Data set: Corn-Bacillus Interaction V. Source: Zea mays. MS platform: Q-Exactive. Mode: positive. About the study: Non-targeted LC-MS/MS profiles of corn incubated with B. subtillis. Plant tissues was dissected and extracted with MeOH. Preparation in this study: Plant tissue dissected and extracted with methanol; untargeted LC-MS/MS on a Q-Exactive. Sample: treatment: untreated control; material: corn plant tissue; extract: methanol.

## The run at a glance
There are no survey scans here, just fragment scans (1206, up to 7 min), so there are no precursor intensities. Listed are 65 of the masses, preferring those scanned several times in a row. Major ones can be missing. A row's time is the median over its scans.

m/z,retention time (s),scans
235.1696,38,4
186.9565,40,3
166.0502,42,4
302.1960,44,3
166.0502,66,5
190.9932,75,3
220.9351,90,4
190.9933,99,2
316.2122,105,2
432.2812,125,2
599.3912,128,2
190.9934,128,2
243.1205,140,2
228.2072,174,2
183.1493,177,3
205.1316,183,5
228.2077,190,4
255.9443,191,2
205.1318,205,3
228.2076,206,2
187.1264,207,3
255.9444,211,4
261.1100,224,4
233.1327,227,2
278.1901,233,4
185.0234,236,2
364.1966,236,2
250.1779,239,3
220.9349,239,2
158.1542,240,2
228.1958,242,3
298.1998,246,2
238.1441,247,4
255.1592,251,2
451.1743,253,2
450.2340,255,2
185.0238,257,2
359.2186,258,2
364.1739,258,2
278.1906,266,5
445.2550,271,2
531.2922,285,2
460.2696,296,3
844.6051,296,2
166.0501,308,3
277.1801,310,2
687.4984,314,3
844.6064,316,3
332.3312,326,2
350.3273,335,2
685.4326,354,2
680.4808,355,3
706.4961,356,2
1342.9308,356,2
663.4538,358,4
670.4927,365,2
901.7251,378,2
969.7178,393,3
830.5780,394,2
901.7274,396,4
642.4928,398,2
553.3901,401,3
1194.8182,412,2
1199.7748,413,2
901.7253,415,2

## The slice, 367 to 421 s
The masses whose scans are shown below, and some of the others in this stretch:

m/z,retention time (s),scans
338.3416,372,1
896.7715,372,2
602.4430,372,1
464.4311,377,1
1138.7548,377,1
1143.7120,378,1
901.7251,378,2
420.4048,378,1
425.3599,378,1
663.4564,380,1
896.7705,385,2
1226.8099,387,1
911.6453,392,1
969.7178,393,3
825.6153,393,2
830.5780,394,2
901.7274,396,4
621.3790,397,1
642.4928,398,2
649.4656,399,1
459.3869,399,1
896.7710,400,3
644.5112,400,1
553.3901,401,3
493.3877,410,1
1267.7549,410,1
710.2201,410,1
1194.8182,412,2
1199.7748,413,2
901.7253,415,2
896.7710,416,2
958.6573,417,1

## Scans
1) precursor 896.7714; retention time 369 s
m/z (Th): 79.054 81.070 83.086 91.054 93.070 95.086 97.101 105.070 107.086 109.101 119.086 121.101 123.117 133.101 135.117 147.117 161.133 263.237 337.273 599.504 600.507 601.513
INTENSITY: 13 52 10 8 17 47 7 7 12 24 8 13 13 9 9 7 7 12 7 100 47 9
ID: Lipid: TG 54:6 (C57H98O6, [M+NH4]+).
Fragment ions: 599.504 C39H67O4+; 337.273 C21H37O3+; 263.237 C18H31O+; 161.133 C12H17+; 147.117 C11H15+; 135.117 C10H15+; 133.101 C10H13+; 123.117 C9H15+; 121.101 C9H13+; 119.086 C9H11+; 109.101 C8H13+; 107.086 C8H11+; 105.070 C8H9+; 97.101 C7H13+; 95.086 C7H11+; 93.070 C7H9+; 91.054 C7H7+; 83.086 C6H11+; 81.070 C6H9+; 79.054 C6H7+

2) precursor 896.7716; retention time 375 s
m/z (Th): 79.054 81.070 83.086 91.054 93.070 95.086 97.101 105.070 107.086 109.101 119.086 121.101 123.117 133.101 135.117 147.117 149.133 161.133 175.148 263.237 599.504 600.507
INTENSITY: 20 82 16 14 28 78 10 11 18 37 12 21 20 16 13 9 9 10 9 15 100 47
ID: Lipid: TG 54:6 (C57H98O6, [M+NH4]+).
Fragment ions: 599.504 C39H67O4+; 263.237 C18H31O+; 175.148 C13H19+; 161.133 C12H17+; 149.133 C11H17+; 147.117 C11H15+; 135.117 C10H15+; 133.101 C10H13+; 123.117 C9H15+; 121.101 C9H13+; 119.086 C9H11+; 109.101 C8H13+; 107.086 C8H11+; 105.070 C8H9+; 97.101 C7H13+; 95.086 C7H11+; 93.070 C7H9+; 91.054 C7H7+; 83.086 C6H11+; 81.070 C6H9+; 79.054 C6H7+

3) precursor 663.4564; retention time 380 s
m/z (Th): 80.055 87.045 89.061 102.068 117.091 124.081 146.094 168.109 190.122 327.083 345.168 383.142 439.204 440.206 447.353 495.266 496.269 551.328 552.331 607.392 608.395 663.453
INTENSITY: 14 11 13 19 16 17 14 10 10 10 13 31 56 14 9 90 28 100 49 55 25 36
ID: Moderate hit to Tris(2,4-di-tert-butylphenyl)phosphate, C(C)(C)(C)c1ccc(OP(=O)(Oc2ccc(C(C)(C)C)cc2C(C)(C)C)Oc2ccc(C(C)(C)C)cc2C(C)(C)C)c(C(C)(C)C)c1; C42H63O4P as [M+H]+. The formula is firmer than the structure. Class: Organic acids and derivatives / Organic phosphoric acids and derivatives.
Fragment ions: 663.453 precursor; 607.392 C38H56O4P+ (C4H8 lost); 551.328 C34H48O4P+; 495.266 C30H40O4P+; 439.204 C26H32O4P+; 383.142 C22H24O4P+

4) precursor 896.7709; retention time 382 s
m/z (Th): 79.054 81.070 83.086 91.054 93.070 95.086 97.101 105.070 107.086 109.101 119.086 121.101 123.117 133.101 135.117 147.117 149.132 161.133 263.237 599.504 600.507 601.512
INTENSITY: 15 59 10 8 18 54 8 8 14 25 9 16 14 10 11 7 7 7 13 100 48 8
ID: [M+NH4]+ of TG 54:6, C57H98O6 (rule-based lipid annotation).
Fragment ions: 599.504 C39H67O4+; 263.237 C18H31O+; 161.133 C12H17+; 149.132 C11H17+; 147.117 C11H15+; 135.117 C10H15+; 133.101 C10H13+; 123.117 C9H15+; 121.101 C9H13+; 119.086 C9H11+; 109.101 C8H13+; 107.086 C8H11+; 105.070 C8H9+; 97.101 C7H13+; 95.086 C7H11+; 93.070 C7H9+; 91.054 C7H7+; 83.086 C6H11+; 81.070 C6H9+; 79.054 C6H7+

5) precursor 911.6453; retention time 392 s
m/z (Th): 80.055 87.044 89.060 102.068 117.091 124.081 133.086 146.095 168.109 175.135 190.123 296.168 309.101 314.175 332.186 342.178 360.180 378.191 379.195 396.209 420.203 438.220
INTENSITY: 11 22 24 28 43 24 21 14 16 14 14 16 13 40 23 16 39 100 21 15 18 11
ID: Low-mass fragments fit 133.086 C6H13O3+, 117.091 C6H13O2+, 89.060 C4H9O2+, 87.044 C4H7O2+. Commonly read as 133.086 (polyethylene glycol unit), 89.060 (polyethylene glycol unit), though other structures fit.

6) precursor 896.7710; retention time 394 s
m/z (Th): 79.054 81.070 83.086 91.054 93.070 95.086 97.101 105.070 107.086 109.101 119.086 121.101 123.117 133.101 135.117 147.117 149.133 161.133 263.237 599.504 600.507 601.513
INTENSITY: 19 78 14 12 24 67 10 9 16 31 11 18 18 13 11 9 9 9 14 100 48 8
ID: triacylglycerol; TG 54:6; C57H98O6; [M+NH4]+. Sum composition; the individual chains are not resolved.
Fragment ions: 599.504 C39H67O4+; 263.237 C18H31O+; 161.133 C12H17+; 149.133 C11H17+; 147.117 C11H15+; 135.117 C10H15+; 133.101 C10H13+; 123.117 C9H15+; 121.101 C9H13+; 119.086 C9H11+; 109.101 C8H13+; 107.086 C8H11+; 105.070 C8H9+; 97.101 C7H13+; 95.086 C7H11+; 93.070 C7H9+; 91.054 C7H7+; 83.086 C6H11+; 81.070 C6H9+; 79.054 C6H7+

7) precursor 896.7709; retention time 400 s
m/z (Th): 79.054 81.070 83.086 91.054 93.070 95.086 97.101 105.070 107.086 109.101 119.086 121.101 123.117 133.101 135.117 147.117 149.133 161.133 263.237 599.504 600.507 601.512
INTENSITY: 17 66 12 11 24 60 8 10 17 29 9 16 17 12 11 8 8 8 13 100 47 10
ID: triacylglycerol; TG 54:6; C57H98O6; [M+NH4]+. Only the total of carbons and double bonds is known.
Fragment ions: 599.504 C39H67O4+; 263.237 C18H31O+; 161.133 C12H17+; 149.133 C11H17+; 147.117 C11H15+; 135.117 C10H15+; 133.101 C10H13+; 123.117 C9H15+; 121.101 C9H13+; 119.086 C9H11+; 109.101 C8H13+; 107.086 C8H11+; 105.070 C8H9+; 97.101 C7H13+; 95.086 C7H11+; 93.070 C7H9+; 91.054 C7H7+; 83.086 C6H11+; 81.070 C6H9+; 79.054 C6H7+

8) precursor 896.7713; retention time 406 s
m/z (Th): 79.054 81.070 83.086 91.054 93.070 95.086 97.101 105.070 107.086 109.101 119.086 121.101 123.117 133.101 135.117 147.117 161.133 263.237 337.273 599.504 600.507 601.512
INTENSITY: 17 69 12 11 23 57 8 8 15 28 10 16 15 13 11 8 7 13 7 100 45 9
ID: [M+NH4]+ of TG 54:6, C57H98O6 (rule-based lipid annotation). Sum composition; the individual chains are not resolved.
Fragment ions: 599.504 C39H67O4+; 337.273 C21H37O3+; 263.237 C18H31O+; 161.133 C12H17+; 147.117 C11H15+; 135.117 C10H15+; 133.101 C10H13+; 123.117 C9H15+; 121.101 C9H13+; 119.086 C9H11+; 109.101 C8H13+; 107.086 C8H11+; 105.070 C8H9+; 97.101 C7H13+; 95.086 C7H11+; 93.070 C7H9+; 91.054 C7H7+; 83.086 C6H11+; 81.070 C6H9+; 79.054 C6H7+

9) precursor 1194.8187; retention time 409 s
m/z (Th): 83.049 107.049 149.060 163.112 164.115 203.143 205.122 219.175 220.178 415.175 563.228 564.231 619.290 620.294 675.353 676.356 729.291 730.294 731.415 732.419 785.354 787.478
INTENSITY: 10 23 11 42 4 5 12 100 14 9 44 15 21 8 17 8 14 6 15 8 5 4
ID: Likely Antioxidant 1010, CC(C)(C)c1cc(CCC(=O)OCC(COC(=O)CCc2cc(C(C)(C)C)c(O)c(C(C)(C)C)c2)(COC(=O)CCc2cc(C(C)(C)C)c(O)c(C(C)(C)C)c2)COC(=O)CCc2cc(C(C)(C)C)c(O)c(C(C)(C)C)c2)cc(C(C)(C)C)c1O (C73H108O12, [M+NH4]+). (p = 0.84).
Possible structures for C73H108O12 [M+NH4]+ (probability): Antioxidant 1010, CC(C)(C)c1cc(CCC(=O)OCC(COC(=O)CCc2cc(C(C)(C)C)c(O)c(C(C)(C)C)c2)(COC(=O)CCc2cc(C(C)(C)C)c(O)c(C(C)(C)C)c2)COC(=O)CCc2cc(C(C)(C)C)c(O)c(C(C)(C)C)c2)cc(C(C)(C)C)c1O: 0.84; none of these: 0.16
Fragment ions: 785.354 C45H53O12+; 731.415 C44H59O9+; 729.291 C41H45O12+; 675.353 C40H51O9+; 415.175 C23H27O7+; 219.175 C15H23O+ (*Cc1cc(C(C)(C)C)c(O)c(C(C)(C)C)c1); 205.122 C13H17O2+; 203.143 C14H19O+; 163.112 C11H15O+; 149.060 C9H9O2+; 107.049 C7H7O+ hydroxybenzyl; 83.049 C5H7O+

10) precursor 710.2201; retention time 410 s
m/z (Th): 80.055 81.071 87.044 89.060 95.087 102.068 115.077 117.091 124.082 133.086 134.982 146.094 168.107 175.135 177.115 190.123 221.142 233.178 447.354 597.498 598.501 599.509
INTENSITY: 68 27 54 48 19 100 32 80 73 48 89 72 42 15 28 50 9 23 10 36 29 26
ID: Low-mass fragments fit 133.086 C6H13O3+, 117.091 C6H13O2+, 89.060 C4H9O2+, 87.044 C4H7O2+. Commonly read as 133.086 (polyethylene glycol unit), 89.060 (polyethylene glycol unit), though other structures fit.

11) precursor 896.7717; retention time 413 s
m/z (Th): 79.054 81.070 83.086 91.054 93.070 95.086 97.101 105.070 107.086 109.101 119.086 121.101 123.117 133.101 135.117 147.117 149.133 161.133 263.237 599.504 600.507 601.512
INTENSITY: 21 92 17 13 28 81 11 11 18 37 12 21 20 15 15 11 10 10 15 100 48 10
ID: [M+NH4]+ of TG 54:6, C57H98O6 (rule-based lipid annotation). Sum composition; the individual chains are not resolved.
Fragment ions: 599.504 C39H67O4+; 263.237 C18H31O+; 161.133 C12H17+; 149.133 C11H17+; 147.117 C11H15+; 135.117 C10H15+; 133.101 C10H13+; 123.117 C9H15+; 121.101 C9H13+; 119.086 C9H11+; 109.101 C8H13+; 107.086 C8H11+; 105.070 C8H9+; 97.101 C7H13+; 95.086 C7H11+; 93.070 C7H9+; 91.054 C7H7+; 83.086 C6H11+; 81.070 C6H9+; 79.054 C6H7+

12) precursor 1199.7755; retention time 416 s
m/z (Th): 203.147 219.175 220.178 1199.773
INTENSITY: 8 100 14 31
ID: Elutes with scan 9, and the two masses fit one molecule, C73H108O12, as [M+NH4]+ there and [M+Na]+ here. C73H108O12, seen as [M+Na]+; assigned to Antioxidant 1010, CC(C)(C)c1cc(CCC(=O)OCC(COC(=O)CCc2cc(C(C)(C)C)c(O)c(C(C)(C)C)c2)(COC(=O)CCc2cc(C(C)(C)C)c(O)c(C(C)(C)C)c2)COC(=O)CCc2cc(C(C)(C)C)c(O)c(C(C)(C)C)c2)cc(C(C)(C)C)c1O. (p = 0.96).
Possible structures for C73H108O12 [M+Na]+ (probability): Antioxidant 1010, CC(C)(C)c1cc(CCC(=O)OCC(COC(=O)CCc2cc(C(C)(C)C)c(O)c(C(C)(C)C)c2)(COC(=O)CCc2cc(C(C)(C)C)c(O)c(C(C)(C)C)c2)COC(=O)CCc2cc(C(C)(C)C)c(O)c(C(C)(C)C)c2)cc(C(C)(C)C)c1O: 0.96; none of these: 0.04
Fragment ions: 1199.773 precursor; 219.175 C15H23O+ (*Cc1cc(C(C)(C)C)c(O)c(C(C)(C)C)c1)

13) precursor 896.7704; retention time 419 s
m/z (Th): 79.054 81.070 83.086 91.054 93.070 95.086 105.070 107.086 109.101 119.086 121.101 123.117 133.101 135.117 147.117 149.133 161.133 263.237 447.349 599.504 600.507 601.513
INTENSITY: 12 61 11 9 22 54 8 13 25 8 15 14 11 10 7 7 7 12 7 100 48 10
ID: triacylglycerol; TG 54:6; C57H98O6; [M+NH4]+.
Fragment ions: 599.504 C39H67O4+; 447.349 C28H47O4+; 263.237 C18H31O+; 161.133 C12H17+; 149.133 C11H17+; 147.117 C11H15+; 135.117 C10H15+; 133.101 C10H13+; 123.117 C9H15+; 121.101 C9H13+; 119.086 C9H11+; 109.101 C8H13+; 107.086 C8H11+; 105.070 C8H9+; 95.086 C7H11+; 93.070 C7H9+; 91.054 C7H7+; 83.086 C6H11+; 81.070 C6H9+; 79.054 C6H7+

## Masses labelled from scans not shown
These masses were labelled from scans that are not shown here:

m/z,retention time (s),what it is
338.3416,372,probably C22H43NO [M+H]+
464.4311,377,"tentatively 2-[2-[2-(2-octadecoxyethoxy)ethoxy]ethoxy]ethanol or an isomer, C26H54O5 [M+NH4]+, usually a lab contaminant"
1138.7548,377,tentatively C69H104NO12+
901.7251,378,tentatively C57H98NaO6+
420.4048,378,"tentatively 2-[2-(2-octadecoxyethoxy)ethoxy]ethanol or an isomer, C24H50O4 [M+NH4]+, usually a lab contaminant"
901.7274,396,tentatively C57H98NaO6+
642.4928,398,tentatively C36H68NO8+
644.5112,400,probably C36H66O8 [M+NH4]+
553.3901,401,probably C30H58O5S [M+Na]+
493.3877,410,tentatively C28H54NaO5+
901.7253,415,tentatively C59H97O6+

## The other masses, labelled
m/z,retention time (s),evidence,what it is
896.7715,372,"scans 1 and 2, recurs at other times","TG 54:6, C57H98O6 [M+NH4]+ (perhaps background, or a peak's tail)"
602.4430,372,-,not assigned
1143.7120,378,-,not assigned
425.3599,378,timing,"probably [M+Na]+ of the molecule that gives 420.4048 (tentatively 2-[2-(2-octadecoxyethoxy)ethoxy]ethanol or an isomer), usually a lab contaminant"
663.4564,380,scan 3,"tentatively Tris(2,4-di-tert-butylphenyl)phosphate or an isomer, C42H63O4P [M+H]+, usually a lab contaminant"
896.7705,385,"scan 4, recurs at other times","TG 54:6, C57H98O6 [M+NH4]+ (perhaps background, or a peak's tail)"
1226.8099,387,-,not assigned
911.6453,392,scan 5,not assigned
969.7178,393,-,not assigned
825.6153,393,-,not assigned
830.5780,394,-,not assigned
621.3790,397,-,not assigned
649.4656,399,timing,probably [M+Na]+ of the molecule that gives 644.5112 (C36H66O8)
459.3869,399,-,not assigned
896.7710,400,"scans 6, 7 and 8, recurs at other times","TG 54:6, C57H98O6 [M+NH4]+ (perhaps background, or a peak's tail)"
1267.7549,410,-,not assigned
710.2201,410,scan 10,not assigned
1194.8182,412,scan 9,"likely Antioxidant 1010, C73H108O12 [M+NH4]+, usually a lab contaminant"
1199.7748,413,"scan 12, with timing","probably [M+Na]+ of the molecule that gives 1194.8182 (likely Antioxidant 1010), usually a lab contaminant"
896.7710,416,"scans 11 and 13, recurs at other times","TG 54:6, C57H98O6 [M+NH4]+ (perhaps background, or a peak's tail)"
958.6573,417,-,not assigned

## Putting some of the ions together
- At 378 s, 2 masses probably come from one molecule, tentatively 2-[2-(2-octadecoxyethoxy)ethoxy]ethanol or an isomer (C24H50O4), usually a lab contaminant: 420.4048 [M+NH4]+ and 425.3599 [M+Na]+.
- At 400 s, 2 masses probably come from one molecule, C36H66O8: 644.5112 [M+NH4]+ and 649.4656 [M+Na]+.
- At 412 s, 2 masses probably come from one molecule, likely Antioxidant 1010 (C73H108O12), usually a lab contaminant: 1194.8182 [M+NH4]+ and 1199.7748 [M+Na]+.